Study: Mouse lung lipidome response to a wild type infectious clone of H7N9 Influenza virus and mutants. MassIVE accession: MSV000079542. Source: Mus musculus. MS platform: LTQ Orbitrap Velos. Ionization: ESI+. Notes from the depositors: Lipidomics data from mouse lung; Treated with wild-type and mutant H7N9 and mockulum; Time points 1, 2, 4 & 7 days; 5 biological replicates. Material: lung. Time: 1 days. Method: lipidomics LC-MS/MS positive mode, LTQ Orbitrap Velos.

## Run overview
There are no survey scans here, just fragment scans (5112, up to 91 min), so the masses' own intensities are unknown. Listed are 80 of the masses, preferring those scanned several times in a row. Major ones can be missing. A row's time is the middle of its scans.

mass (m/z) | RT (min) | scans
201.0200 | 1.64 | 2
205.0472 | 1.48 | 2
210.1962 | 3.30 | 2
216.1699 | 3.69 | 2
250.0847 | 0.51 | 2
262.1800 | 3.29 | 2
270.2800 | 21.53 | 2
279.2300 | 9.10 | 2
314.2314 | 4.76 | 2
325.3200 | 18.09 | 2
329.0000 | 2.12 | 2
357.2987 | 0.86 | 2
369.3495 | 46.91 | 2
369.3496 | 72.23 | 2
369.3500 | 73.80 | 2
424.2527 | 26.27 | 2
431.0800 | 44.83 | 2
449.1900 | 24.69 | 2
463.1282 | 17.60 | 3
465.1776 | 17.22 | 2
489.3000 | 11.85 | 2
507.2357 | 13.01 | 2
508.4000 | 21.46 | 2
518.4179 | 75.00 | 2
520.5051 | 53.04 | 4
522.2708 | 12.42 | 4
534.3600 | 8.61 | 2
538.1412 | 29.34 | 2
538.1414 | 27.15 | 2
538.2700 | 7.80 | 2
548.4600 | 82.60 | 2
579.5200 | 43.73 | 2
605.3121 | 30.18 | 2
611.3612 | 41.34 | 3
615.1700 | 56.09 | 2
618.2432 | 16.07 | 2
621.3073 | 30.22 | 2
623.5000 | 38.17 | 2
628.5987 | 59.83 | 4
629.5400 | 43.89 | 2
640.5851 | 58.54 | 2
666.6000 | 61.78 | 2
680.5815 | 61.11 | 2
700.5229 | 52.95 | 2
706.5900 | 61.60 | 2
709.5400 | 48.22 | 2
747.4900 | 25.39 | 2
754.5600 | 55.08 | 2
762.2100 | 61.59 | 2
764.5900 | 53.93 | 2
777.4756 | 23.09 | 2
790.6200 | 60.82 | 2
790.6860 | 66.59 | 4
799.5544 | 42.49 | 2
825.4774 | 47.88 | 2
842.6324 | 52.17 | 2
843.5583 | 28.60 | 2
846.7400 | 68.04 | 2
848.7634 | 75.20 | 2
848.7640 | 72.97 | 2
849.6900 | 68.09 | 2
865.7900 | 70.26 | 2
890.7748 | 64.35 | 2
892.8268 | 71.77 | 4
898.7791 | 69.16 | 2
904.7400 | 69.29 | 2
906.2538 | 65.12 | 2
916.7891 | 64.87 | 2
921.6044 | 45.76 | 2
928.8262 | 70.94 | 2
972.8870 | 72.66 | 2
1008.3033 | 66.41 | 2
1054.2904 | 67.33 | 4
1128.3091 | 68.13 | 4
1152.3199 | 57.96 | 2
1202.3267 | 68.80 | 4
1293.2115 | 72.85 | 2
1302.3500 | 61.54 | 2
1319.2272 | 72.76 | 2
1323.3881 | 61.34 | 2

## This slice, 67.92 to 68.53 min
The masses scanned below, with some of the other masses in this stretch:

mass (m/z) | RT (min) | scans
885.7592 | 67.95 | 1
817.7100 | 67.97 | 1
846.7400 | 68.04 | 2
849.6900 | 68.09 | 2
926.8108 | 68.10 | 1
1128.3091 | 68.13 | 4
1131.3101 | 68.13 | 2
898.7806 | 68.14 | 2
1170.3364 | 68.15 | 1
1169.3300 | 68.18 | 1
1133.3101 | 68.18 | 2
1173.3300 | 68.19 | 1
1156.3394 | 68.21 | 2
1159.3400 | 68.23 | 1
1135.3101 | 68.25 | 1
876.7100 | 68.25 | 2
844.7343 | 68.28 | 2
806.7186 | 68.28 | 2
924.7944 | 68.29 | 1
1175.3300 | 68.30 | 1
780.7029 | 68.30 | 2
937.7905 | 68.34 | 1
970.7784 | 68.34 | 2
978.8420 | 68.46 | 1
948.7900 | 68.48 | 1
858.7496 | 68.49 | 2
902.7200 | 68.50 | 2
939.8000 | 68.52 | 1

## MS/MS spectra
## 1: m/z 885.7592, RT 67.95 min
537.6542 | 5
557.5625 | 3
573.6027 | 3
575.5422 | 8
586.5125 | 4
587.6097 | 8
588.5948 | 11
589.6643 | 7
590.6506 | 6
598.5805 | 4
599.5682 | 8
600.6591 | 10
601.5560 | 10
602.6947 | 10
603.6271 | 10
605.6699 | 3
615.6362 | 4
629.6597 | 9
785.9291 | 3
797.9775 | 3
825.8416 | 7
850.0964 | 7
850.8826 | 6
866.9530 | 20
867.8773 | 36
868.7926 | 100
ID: Tentative composition C55H101N2O6+. Another ion of the same compound would help confirm this. Some main peaks are unassigned, so the spectrum may be mixed.

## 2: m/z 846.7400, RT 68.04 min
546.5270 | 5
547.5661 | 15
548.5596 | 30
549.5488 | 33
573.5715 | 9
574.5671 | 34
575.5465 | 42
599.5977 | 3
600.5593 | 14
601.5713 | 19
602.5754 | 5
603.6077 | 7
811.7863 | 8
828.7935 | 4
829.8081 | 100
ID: Tentative composition C53H98NO6+. What was isolated is the M+2 isotope of that ion.

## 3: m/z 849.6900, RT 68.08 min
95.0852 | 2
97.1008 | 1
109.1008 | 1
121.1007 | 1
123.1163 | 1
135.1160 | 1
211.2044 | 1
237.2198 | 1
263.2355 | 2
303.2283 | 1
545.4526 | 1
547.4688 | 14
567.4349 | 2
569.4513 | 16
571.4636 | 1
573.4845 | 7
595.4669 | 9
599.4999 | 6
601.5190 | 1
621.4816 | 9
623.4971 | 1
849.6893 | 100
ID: Ion C53H94NaO6+, likely [M+Na]+ of C53H94O6; structure open. Estimated probability 0.99.
Annotated peaks: 95.0852 C7H11+ | 97.1008 C7H13+ | 109.1008 C8H13+ | 121.1007 C9H13+ | 123.1163 C9H15+ | 135.1160 C10H15+ | 211.2044 C14H27O+ | 237.2198 C16H29O+ | 263.2355 C18H31O+ | 303.2283 C18H32NaO2+ | 567.4349 C35H60NaO4+ | 601.5190 C39H69O4+ | 621.4816 C39H66NaO4+ | 623.4971 C39H68NaO4+ | 849.6893 C53H94NaO6+ precursor

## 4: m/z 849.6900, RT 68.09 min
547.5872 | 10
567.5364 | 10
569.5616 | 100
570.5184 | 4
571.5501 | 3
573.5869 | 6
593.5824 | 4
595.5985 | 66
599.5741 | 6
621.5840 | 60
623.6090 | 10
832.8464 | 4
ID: Tentative composition C53H94NaO6+.
Annotated peaks: 595.5985 C39H79O3+

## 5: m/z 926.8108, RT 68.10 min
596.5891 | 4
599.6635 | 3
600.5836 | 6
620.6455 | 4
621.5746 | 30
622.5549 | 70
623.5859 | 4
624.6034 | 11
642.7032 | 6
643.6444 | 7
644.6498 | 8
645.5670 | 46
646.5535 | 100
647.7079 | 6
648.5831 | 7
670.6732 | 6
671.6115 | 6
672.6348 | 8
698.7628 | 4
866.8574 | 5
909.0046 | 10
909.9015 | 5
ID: Tentative composition C59H108NO6+. Estimated probability 0.85.
Annotated peaks: 622.5549 C42H72NO2+ | 624.6034 C43H78NO+ | 645.5670 C41H75NO4+• | 646.5535 C41H74O5+•

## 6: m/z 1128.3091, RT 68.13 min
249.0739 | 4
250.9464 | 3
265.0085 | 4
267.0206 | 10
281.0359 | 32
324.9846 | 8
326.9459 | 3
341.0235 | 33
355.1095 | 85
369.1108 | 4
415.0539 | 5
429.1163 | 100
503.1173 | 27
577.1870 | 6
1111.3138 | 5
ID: Likely siloxane background ion. This scan alone may not settle the call. Estimated probability 0.93.

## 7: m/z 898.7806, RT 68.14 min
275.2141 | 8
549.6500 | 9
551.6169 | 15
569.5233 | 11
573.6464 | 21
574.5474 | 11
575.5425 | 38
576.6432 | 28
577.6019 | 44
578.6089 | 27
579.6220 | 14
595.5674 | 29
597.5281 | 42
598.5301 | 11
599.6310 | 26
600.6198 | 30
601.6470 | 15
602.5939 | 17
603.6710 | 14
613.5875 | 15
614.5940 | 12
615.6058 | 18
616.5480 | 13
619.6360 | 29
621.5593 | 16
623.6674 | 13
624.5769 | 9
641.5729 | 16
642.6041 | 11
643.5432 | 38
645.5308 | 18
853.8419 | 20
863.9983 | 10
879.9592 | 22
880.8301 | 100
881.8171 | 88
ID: Tentative composition C57H104NO6+.

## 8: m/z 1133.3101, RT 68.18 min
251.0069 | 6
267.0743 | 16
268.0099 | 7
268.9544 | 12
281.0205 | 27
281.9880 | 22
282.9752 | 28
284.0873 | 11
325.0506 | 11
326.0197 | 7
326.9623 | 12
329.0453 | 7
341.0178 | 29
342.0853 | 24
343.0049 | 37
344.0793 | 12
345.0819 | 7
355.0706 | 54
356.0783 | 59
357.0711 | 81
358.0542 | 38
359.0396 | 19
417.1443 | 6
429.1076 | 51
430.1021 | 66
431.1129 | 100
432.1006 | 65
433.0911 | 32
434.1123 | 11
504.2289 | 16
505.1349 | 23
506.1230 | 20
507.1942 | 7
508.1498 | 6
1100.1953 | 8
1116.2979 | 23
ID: Likely siloxane background ion. This scan alone may not settle the call. Estimated probability 0.93.

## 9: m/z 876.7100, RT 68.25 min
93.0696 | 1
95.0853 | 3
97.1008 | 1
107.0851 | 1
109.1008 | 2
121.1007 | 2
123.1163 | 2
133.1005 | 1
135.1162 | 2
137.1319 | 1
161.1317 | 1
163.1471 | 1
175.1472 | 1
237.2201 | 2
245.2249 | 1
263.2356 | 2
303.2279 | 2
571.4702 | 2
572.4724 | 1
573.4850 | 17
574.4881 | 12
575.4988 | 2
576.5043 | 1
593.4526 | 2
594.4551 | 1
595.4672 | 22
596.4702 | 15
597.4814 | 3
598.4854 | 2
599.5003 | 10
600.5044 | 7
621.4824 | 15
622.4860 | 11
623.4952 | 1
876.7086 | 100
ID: Tentative composition C55H96NaO6+.

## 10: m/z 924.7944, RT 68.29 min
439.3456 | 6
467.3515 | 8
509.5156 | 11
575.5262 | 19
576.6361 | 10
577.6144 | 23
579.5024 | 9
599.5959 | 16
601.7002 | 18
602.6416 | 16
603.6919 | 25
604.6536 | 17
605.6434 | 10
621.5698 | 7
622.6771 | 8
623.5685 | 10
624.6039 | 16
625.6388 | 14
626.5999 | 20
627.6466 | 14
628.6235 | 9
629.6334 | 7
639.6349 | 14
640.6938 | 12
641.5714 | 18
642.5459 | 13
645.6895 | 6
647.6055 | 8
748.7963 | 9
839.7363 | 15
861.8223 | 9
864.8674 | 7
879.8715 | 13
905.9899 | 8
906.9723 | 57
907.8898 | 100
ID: Tentative composition C59H106NO6+.

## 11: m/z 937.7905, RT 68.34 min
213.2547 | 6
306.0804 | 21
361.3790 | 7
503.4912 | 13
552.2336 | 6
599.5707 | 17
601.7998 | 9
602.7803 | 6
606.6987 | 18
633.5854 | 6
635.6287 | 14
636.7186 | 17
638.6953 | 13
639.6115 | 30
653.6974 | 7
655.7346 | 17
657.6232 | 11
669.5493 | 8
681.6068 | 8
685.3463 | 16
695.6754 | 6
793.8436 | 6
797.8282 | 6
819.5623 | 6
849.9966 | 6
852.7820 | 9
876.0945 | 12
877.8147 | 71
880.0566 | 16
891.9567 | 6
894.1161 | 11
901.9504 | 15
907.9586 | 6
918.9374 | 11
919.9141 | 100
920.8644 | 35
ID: Tentative composition C59H105N2O6+. Another ion of the same compound would help confirm this.

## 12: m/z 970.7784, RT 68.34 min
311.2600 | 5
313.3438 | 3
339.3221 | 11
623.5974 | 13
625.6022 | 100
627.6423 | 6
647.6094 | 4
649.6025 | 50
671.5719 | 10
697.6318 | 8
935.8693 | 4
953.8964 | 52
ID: Tentative composition C63H104NO6+.

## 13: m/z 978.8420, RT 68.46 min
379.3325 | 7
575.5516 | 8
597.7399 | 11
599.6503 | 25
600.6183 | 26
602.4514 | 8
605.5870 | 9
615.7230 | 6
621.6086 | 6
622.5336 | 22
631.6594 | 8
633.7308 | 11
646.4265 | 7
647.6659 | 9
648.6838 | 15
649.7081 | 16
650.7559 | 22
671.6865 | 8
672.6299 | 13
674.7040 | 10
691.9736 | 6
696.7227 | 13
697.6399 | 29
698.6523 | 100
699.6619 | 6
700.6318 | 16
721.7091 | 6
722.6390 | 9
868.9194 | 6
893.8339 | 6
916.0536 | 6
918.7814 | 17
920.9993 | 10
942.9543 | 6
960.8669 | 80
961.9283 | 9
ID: Ion C63H112NO6+, likely [M+NH4]+ of C63H108O6; structure open.

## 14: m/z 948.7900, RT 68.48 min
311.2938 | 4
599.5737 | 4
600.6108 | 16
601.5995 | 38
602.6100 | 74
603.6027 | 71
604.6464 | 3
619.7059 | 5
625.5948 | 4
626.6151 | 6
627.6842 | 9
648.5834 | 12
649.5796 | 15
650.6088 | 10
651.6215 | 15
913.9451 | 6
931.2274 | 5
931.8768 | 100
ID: Tentative composition C61H104NO6+. What was isolated is the M+2 isotope of that ion.

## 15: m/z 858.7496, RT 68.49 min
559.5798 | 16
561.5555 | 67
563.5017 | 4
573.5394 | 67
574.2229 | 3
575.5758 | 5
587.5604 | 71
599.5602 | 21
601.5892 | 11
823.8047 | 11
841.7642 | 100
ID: Tentative composition C54H100NO6+. This scan alone may not settle the call. Estimated probability 0.74.
Annotated peaks: 559.5798 C39H75O+ | 561.5555 C38H73O2+ | 563.5017 C36H67O4+ | 575.5758 C39H75O2+ | 587.5604 C36H75O5+ | 599.5602 C37H75O5+ | 601.5892 C41H77O2+

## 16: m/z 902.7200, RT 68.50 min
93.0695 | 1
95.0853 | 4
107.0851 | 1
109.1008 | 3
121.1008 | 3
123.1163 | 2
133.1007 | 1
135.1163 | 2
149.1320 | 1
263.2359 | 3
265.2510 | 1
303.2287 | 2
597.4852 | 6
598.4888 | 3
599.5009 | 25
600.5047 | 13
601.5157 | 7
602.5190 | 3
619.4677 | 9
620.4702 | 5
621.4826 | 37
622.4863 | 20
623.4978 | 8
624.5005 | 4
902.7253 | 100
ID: By mass alone: 135.1163 C10H15+, 123.1163 C9H15+, 121.1008 C9H13+, 109.1008 C8H13+, 95.0853 C7H11+.

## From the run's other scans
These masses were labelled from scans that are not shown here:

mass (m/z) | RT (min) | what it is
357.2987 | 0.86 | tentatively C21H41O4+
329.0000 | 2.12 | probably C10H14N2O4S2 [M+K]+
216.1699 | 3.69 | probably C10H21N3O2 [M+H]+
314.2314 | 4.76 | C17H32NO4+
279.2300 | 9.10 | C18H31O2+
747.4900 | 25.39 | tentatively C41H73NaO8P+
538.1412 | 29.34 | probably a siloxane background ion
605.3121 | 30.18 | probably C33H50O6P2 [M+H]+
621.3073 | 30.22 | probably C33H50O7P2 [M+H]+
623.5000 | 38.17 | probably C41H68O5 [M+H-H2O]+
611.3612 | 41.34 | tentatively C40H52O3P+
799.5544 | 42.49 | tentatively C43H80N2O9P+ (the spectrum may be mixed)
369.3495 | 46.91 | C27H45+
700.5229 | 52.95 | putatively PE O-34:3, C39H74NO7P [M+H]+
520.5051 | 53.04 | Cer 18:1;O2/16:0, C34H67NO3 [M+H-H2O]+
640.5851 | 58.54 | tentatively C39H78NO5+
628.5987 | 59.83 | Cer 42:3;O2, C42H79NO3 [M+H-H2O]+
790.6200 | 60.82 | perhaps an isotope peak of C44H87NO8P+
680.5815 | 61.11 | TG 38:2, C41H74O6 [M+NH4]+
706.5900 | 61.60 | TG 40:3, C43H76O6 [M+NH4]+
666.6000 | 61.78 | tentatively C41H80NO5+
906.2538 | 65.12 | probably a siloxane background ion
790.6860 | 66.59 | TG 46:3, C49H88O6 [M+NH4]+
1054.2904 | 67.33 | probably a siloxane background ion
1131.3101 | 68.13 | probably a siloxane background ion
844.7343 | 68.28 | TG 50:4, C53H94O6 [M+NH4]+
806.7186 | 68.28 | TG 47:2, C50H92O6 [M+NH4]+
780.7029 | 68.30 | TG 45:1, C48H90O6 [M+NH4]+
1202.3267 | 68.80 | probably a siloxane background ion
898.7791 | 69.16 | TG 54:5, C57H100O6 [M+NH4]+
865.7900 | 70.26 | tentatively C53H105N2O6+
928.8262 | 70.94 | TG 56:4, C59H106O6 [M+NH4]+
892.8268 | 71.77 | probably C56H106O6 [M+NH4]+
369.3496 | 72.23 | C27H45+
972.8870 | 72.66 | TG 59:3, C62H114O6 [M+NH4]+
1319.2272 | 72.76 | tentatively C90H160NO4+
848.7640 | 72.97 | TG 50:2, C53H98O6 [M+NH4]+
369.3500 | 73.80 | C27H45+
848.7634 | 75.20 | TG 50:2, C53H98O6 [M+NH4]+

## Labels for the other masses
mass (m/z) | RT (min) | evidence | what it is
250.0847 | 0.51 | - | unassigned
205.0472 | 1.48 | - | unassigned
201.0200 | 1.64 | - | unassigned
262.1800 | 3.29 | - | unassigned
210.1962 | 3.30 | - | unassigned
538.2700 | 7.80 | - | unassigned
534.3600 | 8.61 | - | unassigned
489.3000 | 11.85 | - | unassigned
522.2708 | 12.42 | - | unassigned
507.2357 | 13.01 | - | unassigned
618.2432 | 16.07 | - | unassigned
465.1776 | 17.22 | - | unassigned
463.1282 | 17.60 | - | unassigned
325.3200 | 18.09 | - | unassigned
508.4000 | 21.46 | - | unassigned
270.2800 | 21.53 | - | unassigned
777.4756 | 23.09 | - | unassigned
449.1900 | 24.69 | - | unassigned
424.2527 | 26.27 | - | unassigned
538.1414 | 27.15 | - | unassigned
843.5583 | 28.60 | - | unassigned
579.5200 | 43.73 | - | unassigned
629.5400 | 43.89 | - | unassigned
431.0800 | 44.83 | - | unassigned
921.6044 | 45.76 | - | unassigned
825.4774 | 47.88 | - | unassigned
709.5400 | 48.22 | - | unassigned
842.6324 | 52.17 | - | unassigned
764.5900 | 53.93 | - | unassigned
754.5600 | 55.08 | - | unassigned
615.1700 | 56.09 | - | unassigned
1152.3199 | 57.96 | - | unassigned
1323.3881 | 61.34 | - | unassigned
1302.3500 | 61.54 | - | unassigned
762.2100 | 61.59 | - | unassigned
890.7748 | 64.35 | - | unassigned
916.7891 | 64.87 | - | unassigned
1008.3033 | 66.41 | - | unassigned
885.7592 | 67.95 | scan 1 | tentatively C55H101N2O6+ (the spectrum may be mixed)
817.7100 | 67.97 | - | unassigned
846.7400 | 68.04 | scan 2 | perhaps an isotope peak of C53H98NO6+
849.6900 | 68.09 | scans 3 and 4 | probably C53H94O6 [M+Na]+
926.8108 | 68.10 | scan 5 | tentatively C59H108NO6+
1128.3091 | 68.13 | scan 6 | probably a siloxane background ion
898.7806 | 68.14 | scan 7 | tentatively C57H104NO6+
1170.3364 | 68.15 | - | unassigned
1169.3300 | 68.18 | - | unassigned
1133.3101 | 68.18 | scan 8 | probably a siloxane background ion
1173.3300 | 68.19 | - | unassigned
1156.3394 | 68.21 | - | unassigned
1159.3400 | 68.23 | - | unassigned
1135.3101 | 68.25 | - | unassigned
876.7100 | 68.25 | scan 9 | perhaps an isotope peak of C55H96NaO6+
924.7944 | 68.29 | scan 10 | tentatively C59H106NO6+
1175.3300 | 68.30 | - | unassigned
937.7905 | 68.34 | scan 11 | tentatively C59H105N2O6+
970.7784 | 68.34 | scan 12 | tentatively C63H104NO6+
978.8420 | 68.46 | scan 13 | probably C63H108O6 [M+NH4]+
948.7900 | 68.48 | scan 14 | perhaps an isotope peak of C61H104NO6+
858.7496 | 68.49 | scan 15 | tentatively C54H100NO6+
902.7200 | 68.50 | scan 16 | unassigned
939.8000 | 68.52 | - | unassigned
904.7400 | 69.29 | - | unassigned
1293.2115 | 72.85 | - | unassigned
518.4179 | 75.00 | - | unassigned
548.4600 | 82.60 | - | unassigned